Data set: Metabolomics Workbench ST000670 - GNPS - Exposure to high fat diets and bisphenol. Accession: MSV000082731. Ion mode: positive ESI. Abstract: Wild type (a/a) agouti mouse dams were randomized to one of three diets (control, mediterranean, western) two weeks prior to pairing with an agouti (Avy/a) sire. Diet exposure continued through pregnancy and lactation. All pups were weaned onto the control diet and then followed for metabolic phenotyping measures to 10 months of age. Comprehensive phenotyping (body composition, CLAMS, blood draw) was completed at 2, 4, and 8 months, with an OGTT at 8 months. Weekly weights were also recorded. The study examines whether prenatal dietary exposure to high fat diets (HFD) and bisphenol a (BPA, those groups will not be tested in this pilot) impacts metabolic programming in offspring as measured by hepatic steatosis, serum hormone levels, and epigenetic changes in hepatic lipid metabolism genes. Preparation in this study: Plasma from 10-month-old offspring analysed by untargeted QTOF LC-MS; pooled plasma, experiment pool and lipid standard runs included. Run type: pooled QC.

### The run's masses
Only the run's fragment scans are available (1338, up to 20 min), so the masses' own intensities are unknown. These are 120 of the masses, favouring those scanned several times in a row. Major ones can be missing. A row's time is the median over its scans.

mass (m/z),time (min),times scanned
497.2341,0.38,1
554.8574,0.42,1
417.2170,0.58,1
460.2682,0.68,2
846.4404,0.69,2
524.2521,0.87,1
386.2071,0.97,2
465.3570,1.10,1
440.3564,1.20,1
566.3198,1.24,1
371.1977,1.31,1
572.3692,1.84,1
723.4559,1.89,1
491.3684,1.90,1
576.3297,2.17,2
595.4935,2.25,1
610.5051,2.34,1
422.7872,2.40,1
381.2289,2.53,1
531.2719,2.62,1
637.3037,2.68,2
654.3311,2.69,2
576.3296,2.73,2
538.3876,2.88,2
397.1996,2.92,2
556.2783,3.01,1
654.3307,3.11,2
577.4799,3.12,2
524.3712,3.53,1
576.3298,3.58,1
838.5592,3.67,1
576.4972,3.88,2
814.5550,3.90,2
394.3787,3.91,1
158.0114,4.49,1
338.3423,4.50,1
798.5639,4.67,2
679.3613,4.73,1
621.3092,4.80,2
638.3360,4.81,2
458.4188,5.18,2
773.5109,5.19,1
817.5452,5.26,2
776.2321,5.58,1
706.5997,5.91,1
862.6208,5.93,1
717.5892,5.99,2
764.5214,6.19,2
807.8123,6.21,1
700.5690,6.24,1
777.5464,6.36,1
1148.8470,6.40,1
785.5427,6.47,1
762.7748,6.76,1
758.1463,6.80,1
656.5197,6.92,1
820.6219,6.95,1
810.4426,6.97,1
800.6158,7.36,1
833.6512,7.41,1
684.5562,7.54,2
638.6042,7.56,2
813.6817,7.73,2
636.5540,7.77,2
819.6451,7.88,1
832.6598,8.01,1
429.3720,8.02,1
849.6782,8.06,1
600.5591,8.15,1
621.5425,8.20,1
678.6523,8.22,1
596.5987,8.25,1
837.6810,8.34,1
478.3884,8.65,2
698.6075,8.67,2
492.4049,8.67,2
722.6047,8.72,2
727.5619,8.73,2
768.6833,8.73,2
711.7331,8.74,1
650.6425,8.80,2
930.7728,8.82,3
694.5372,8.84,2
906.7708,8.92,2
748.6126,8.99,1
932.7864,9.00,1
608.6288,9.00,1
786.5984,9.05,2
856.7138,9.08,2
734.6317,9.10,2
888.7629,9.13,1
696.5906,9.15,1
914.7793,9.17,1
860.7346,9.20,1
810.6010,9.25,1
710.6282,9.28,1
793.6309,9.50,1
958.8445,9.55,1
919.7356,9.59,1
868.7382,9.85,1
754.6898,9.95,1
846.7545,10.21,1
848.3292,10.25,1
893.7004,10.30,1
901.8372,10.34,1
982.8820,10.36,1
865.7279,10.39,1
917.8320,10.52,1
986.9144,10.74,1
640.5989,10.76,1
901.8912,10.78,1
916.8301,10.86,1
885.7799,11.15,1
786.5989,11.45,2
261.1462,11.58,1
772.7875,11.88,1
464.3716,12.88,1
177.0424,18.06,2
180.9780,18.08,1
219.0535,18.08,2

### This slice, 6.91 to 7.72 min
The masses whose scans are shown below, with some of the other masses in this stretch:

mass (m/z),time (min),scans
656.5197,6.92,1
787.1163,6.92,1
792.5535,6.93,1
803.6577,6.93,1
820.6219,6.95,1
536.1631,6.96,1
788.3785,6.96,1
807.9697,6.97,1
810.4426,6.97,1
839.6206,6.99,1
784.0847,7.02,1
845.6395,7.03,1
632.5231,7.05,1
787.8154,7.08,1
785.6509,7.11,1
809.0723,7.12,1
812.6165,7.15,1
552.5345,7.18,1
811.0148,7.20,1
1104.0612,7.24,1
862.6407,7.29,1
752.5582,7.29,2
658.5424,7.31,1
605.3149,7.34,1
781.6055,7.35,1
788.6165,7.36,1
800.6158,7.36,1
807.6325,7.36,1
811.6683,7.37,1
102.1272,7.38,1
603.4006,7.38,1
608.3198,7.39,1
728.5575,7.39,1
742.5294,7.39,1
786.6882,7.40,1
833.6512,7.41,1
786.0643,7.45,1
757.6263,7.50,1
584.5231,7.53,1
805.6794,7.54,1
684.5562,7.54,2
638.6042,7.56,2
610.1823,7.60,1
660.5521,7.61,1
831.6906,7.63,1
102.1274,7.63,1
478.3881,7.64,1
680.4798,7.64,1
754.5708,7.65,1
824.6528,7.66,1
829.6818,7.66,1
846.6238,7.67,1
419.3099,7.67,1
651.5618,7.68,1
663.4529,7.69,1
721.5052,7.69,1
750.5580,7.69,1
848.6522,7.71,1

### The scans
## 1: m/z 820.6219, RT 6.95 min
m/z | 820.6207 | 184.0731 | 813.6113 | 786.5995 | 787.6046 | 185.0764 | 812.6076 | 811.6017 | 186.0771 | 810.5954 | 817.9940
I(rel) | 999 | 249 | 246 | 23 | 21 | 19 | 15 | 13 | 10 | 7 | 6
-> [M+H]+ of PC O-40:6, C48H86NO7P (rule-based lipid annotation).

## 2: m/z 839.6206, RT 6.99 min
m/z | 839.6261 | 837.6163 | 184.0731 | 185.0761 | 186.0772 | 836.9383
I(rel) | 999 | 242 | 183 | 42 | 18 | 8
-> Tentative composition C47H88N2O8P+. This scan alone may not settle the call.

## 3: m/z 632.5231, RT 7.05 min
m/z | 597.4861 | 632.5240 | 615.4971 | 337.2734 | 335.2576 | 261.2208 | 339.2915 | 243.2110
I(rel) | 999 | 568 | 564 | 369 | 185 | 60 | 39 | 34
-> Peaks explained: 615.4971 C39H67O5+, 597.4861 C39H65O4+. Lipid: DG 18:2_18:3 (C39H66O5, [M+NH4]+).

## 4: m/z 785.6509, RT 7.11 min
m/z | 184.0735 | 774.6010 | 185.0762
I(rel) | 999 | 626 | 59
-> C45H90N2O6P+; most likely C45H89N2O6P as [M+H]+. No structure assigned. Confidence 0.95. Likely class: Sphingolipids.

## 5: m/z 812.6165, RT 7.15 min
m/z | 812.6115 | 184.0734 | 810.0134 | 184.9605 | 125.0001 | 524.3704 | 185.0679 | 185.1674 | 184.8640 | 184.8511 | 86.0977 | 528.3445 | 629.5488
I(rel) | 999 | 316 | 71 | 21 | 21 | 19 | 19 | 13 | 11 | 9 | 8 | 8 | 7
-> Assigned product ions: 524.3704 C26H55NO7P+, 184.0734 C5H15NO4P+, 125.0001 C2H6O4P+. Fragments are those of a phosphatidylcholine. Mass fits PC 38:3, C46H86NO8P, as [M+H]+.

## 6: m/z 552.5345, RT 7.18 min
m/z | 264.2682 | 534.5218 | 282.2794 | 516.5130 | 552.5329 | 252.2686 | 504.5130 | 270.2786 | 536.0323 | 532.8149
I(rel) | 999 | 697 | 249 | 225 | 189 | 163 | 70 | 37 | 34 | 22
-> Assigned ions: 534.5218 C35H68NO2+, 516.5130 C35H66NO+, 504.5130 C34H66NO+, 282.2794 C18H36NO+, 264.2682 C18H34N+, 252.2686 C17H34N+. Level 3: Cer 18:1;O2/17:0 | C35H69NO3 | [M+H]+.

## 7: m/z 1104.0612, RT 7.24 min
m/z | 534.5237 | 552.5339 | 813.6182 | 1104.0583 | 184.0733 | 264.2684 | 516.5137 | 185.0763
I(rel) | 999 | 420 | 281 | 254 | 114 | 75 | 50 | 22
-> Appears at about the same time as scan 6, and the two masses fit one molecule, C35H69NO3, as [M+H]+ there and [2M+H]+ here. The ion is then C70H139N2O6+.

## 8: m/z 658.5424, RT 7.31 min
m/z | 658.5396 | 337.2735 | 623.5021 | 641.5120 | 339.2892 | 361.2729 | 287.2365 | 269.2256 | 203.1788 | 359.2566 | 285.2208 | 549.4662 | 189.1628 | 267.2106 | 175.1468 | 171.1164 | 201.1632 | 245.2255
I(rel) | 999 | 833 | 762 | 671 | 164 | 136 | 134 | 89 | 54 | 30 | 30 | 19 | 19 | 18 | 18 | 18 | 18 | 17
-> Peaks explained: 641.5120 C41H69O5+, 623.5021 C41H67O4+, 339.2892 C21H39O3+, 337.2735 C21H37O3+. The fragments point to diacylglycerol: DG 18:2_20:4, C41H68O5, [M+NH4]+. Chain lengths come from the fragments; sn-positions and double-bond positions are open.

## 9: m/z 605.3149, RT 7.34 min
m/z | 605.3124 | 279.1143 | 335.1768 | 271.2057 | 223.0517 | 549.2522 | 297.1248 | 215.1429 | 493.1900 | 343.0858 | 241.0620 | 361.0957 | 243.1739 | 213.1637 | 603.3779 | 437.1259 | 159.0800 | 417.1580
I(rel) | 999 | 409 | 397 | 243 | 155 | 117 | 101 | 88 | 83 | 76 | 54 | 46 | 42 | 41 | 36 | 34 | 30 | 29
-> Peaks explained: 279.1143 C15H20O3P+, 271.2057 C19H27O+, 223.0517 C11H12O3P+. C33H50O6P2, [M+H]+: Bis (2,4-di-tert-butylphenyl) pentaerythritol diphosphite or an isomer (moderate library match). CC(C)(C)c1ccc(OP2OCC3(CO2)COP(Oc2ccc(C(C)(C)C)cc2C(C)(C)C)OC3)c(C(C)(C)C)c1

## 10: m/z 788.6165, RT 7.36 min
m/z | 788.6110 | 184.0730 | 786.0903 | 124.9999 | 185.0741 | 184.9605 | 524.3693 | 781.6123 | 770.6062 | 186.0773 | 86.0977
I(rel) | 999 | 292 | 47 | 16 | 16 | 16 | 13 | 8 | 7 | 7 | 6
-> Fragment formulas: 184.0730 C5H15NO4P+, 124.9999 C2H6O4P+. Lipid: PC 36:1 (C44H86NO8P, [M+H]+).

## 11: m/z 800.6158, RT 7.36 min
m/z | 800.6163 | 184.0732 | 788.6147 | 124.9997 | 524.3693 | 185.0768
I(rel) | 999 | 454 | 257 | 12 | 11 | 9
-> Ion formula C45H87NO8P+; adduct and structure open. Confidence 0.98.

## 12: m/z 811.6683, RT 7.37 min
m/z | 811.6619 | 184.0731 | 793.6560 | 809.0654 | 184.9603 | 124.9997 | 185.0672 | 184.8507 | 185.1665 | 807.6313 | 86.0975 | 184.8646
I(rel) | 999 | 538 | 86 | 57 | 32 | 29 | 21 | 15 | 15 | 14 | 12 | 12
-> Peaks explained: 793.6560 C47H90N2O5P+, 184.0731 C5H15NO4P+. Level 3: SM 42:3;O2 | C47H91N2O6P | [M+H]+.

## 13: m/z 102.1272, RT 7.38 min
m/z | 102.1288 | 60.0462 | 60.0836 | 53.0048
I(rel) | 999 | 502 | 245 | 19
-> Tentative composition C6H16N+.

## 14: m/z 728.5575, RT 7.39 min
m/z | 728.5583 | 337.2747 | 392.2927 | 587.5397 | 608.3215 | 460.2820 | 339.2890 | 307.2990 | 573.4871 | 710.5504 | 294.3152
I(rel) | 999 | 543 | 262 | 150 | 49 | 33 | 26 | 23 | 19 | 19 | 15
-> Assigned product ions: 587.5397 C39H71O3+, 460.2820 C23H43NO6P+, 339.2890 C21H39O3+, 337.2747 C21H37O3+, 307.2990 C21H39O+. Ion formula C41H79NO7P+; adduct and structure open. Confidence 0.99. Likely class: Glycerophospholipids.

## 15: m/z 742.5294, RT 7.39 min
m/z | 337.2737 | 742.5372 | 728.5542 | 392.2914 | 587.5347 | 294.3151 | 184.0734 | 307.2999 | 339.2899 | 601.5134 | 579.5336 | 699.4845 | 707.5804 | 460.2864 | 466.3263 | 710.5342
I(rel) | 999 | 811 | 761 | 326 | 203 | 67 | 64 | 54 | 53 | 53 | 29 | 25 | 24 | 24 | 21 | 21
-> Tentative composition C39H78NNaO8P+. Confidence 0.81. Likely class: Glycerophospholipids. This scan alone may not settle the call.

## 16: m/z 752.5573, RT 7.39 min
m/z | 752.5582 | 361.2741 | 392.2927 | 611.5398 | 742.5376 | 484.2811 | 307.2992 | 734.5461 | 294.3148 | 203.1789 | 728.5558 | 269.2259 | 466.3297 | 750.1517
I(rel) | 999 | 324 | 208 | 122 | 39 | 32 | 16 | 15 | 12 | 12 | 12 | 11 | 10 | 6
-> Assigned ions: 611.5398 C41H71O3+, 361.2741 C23H37O3+. Lipid PE O-38:5 (C43H78NO7P, [M+H]+); chains and positions are not fixed. Confidence 0.99.

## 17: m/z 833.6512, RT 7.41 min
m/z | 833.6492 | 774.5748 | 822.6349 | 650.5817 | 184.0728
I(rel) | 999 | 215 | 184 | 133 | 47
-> Elutes with scan 12, and together they fit one molecule, C47H91N2O6P, as [M+H]+ there and [M+Na]+ here. Probably SM 42:3;O2, C47H91N2O6P, as [M+Na]+. Confidence 0.82.

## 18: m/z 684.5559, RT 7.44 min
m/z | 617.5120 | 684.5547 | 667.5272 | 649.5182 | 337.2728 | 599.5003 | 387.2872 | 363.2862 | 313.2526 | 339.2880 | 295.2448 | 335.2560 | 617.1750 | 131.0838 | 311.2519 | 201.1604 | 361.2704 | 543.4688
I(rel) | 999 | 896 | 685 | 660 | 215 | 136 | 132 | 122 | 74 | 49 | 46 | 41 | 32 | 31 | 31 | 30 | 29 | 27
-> Precursor loses H2O + NH3 to 649.5182. Fragments: 667.5272 C43H71O5+, 617.5120 C39H69O5+. Tentative composition C43H74NO5+. Confidence 0.79.

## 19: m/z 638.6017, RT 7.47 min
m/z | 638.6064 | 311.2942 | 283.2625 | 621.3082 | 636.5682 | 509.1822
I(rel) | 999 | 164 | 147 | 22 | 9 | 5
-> Fragment formulas: 311.2942 C20H39O2+, 283.2625 C18H35O2+. Tentative composition C40H80NO4+. Confidence 0.87.

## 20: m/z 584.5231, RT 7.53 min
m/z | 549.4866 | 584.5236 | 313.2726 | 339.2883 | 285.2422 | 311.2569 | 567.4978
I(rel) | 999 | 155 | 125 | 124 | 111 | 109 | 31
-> Fragments: 549.4866 C35H65O4+, 339.2883 C21H39O3+, 313.2726 C19H37O3+. C35H70NO5+; most likely C35H66O5 as [M+NH4]+. No structure assigned. Confidence 1.00. Likely class: Glycerolipids.

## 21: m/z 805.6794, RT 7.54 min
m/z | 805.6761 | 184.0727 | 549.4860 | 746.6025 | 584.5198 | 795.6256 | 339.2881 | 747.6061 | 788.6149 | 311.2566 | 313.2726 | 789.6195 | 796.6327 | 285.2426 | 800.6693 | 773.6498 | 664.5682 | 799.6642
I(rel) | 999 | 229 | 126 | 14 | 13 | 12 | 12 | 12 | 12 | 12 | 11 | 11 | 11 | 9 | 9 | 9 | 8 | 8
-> Assigned ions: 746.6025 C42H85NO7P+, 584.5198 C35H71NO3P+, 184.0727 C5H15NO4P+. Tentative composition C45H94N2O7P+. Confidence 0.52.

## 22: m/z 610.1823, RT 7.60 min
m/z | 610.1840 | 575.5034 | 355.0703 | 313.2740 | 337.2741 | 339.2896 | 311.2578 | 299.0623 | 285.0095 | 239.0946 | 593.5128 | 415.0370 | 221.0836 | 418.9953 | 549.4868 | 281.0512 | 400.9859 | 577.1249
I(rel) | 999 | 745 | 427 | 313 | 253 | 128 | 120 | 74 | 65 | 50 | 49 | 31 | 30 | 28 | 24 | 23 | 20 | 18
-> Likely siloxane background ion. Confidence 0.95.

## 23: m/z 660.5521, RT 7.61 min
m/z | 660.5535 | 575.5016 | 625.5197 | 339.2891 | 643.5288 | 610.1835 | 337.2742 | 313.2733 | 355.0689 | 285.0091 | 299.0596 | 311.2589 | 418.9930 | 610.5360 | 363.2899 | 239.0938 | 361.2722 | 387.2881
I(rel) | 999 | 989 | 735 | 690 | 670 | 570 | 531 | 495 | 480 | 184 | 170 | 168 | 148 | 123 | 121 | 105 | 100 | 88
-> Assigned product ions: 643.5288 C41H71O5+, 625.5197 C41H69O4+, 575.5016 C37H67O4+, 339.2891 C21H39O3+. Lipid: DG 38:5 (C41H70O5, [M+NH4]+). Sum composition; the individual chains are not resolved.

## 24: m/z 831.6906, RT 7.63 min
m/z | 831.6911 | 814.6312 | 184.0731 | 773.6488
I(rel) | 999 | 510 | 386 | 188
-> Tentative composition C47H96N2O7P+. This scan alone may not settle the call. Confidence 0.71.

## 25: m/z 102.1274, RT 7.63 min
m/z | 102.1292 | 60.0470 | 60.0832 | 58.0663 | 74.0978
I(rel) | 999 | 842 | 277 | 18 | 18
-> Tentative composition C6H16N+.

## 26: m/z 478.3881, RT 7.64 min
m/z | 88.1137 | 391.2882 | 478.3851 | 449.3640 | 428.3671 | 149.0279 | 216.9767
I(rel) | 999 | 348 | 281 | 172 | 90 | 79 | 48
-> Tentative composition C29H52NO4+. This scan alone may not settle the call. Some main peaks are unassigned, so the spectrum may be mixed.

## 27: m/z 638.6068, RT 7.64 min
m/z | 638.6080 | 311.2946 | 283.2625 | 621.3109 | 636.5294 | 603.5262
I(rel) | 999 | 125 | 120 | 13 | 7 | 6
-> Fragment formulas: 311.2946 C20H39O2+, 283.2625 C18H35O2+. Tentative composition C40H80NO4+. Confidence 0.62.

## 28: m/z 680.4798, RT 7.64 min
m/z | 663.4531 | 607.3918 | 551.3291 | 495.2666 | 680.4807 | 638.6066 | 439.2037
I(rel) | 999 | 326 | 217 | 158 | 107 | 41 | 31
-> Precursor loses NH3 to 663.4531. Assigned product ions: 663.4531 C42H64O4P+, 607.3918 C38H56O4P+, 551.3291 C34H48O4P+. Likely Tris(2,4-di-tert-butylphenyl)phosphate, CC(C)(C)c1ccc(OP(=O)(Oc2ccc(C(C)(C)C)cc2C(C)(C)C)Oc2ccc(C(C)(C)C)cc2C(C)(C)C)c(C(C)(C)C)c1 (C42H63O4P, [M+NH4]+). Confidence 0.73. Likely class: Organic phosphoric acids and derivatives.
Ranked candidates for C42H63O4P [M+NH4]+: Tris(2,4-di-tert-butylphenyl)phosphate, CC(C)(C)c1ccc(OP(=O)(Oc2ccc(C(C)(C)C)cc2C(C)(C)C)Oc2ccc(C(C)(C)C)cc2C(C)(C)C)c(C(C)(C)C)c1, p=0.73 | tris(3,5-ditert-butylphenyl) phosphate, CC(C)(C)c1cc(OP(=O)(Oc2cc(C(C)(C)C)cc(C(C)(C)C)c2)Oc2cc(C(C)(C)C)cc(C(C)(C)C)c2)cc(C(C)(C)C)c1, p=0.04 | none of these, p=0.23

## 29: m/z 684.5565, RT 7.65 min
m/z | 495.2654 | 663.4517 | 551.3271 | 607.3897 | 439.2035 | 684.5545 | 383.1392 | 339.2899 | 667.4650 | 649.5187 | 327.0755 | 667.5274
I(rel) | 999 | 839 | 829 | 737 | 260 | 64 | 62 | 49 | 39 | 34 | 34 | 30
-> Tentative composition C43H74NO5+. This scan alone may not settle the call. Some main peaks are unassigned, so the spectrum may be mixed.

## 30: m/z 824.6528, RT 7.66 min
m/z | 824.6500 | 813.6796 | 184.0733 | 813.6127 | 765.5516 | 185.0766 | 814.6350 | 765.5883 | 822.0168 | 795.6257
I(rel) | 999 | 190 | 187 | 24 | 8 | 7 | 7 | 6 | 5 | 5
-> Level 3: PC O-40:4 | C48H90NO7P | [M+H]+. Sum composition; the individual chains are not resolved.

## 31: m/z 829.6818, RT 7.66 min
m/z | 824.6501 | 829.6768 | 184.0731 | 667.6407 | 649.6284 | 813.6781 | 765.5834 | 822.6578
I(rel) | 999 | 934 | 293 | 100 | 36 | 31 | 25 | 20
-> Tentative composition C47H94N2O7P+. This scan alone may not settle the call.

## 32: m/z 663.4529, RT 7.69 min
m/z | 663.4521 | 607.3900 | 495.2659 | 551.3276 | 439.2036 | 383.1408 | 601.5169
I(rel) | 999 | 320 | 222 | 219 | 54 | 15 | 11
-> Comes out with scan 28, and together they fit one molecule, C42H63O4P, as [M+NH4]+ there and [M+H]+ here. Losses: C4H8 (butene) to 607.3900. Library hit: Tris(2,4-di-tert-butylphenyl)phosphate; C42H63O4P; [M+H]+; CC(C)(C)c1ccc(OP(=O)(Oc2ccc(C(C)(C)C)cc2C(C)(C)C)Oc2ccc(C(C)(C)C)cc2C(C)(C)C)c(C(C)(C)C)c1.

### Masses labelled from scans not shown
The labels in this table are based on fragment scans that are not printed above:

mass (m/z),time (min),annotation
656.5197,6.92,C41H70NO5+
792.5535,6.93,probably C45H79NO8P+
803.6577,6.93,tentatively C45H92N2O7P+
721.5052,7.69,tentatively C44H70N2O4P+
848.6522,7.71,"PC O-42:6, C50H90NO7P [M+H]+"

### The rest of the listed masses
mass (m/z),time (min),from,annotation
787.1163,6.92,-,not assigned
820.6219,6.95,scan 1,"PC O-40:6, C48H86NO7P [M+H]+"
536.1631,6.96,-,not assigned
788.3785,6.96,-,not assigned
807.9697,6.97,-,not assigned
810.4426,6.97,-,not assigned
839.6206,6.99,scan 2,tentatively C47H88N2O8P+
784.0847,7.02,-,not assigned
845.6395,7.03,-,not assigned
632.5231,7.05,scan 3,"DG 18:2_18:3, C39H66O5 [M+NH4]+"
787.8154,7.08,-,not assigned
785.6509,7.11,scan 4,probably C45H89N2O6P [M+H]+
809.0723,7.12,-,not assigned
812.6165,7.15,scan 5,"PC 38:3, C46H86NO8P [M+H]+"
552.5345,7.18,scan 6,"Cer 18:1;O2/17:0, C35H69NO3 [M+H]+"
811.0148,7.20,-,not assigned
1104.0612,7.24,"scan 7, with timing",probably [2M+H]+ of the molecule that gives 552.5345 (Cer 18:1;O2/17:0)
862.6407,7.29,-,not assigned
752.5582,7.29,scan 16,"PE O-38:5, C43H78NO7P [M+H]+"
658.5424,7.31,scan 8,"DG 18:2_20:4, C41H68O5 [M+NH4]+"
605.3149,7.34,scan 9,"tentatively Bis (2,4-di-tert-butylphenyl) pentaerythritol diphosphite or an isomer, C33H50O6P2 [M+H]+, usually a lab contaminant"
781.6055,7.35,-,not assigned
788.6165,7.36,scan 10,"PC 36:1, C44H86NO8P [M+H]+"
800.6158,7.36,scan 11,C45H87NO8P+
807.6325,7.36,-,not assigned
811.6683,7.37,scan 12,"SM 42:3;O2, C47H91N2O6P [M+H]+"
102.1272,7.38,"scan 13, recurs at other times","tentatively C6H16N+ (perhaps background, or a peak's tail)"
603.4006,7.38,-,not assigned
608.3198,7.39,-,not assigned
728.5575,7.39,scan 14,C41H79NO7P+
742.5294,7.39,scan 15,tentatively C39H78NNaO8P+
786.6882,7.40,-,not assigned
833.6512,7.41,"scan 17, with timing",probably [M+Na]+ of the molecule that gives 811.6683 (SM 42:3;O2)
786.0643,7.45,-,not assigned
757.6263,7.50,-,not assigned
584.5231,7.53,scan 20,probably C35H66O5 [M+NH4]+
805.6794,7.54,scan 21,tentatively C45H94N2O7P+
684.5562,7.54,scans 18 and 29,tentatively C43H74NO5+
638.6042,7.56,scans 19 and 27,tentatively C40H80NO4+
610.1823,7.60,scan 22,probably a siloxane background ion
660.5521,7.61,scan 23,"DG 38:5, C41H70O5 [M+NH4]+"
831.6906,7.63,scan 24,tentatively C47H96N2O7P+
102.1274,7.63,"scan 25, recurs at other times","tentatively C6H16N+ (perhaps background, or a peak's tail)"
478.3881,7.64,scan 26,tentatively C29H52NO4+ (the spectrum may be mixed)
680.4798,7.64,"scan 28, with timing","probably [M+NH4]+ of the molecule that gives 663.4529 (putatively Tris(2,4-di-tert-butylphenyl)phosphate), usually a lab contaminant"
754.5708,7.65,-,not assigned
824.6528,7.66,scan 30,"PC O-40:4, C48H90NO7P [M+H]+"
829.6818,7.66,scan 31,tentatively C47H94N2O7P+
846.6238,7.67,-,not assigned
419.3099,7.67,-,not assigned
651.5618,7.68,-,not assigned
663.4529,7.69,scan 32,"putatively Tris(2,4-di-tert-butylphenyl)phosphate, C42H63O4P [M+H]+, usually a lab contaminant"
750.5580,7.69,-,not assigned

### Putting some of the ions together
- At 7.18 min, 2 masses probably come from one molecule, Cer 18:1;O2/17:0 (C35H69NO3): 552.5345 [M+H]+ and 1104.0612 [2M+H]+.
- At 7.37 min, 2 masses probably come from one molecule, SM 42:3;O2 (C47H91N2O6P): 811.6683 [M+H]+ and 833.6512 [M+Na]+.
- At 7.69 min, 2 masses probably come from one molecule, putatively Tris(2,4-di-tert-butylphenyl)phosphate (C42H63O4P), usually a lab contaminant: 663.4529 [M+H]+ and 680.4798 [M+NH4]+.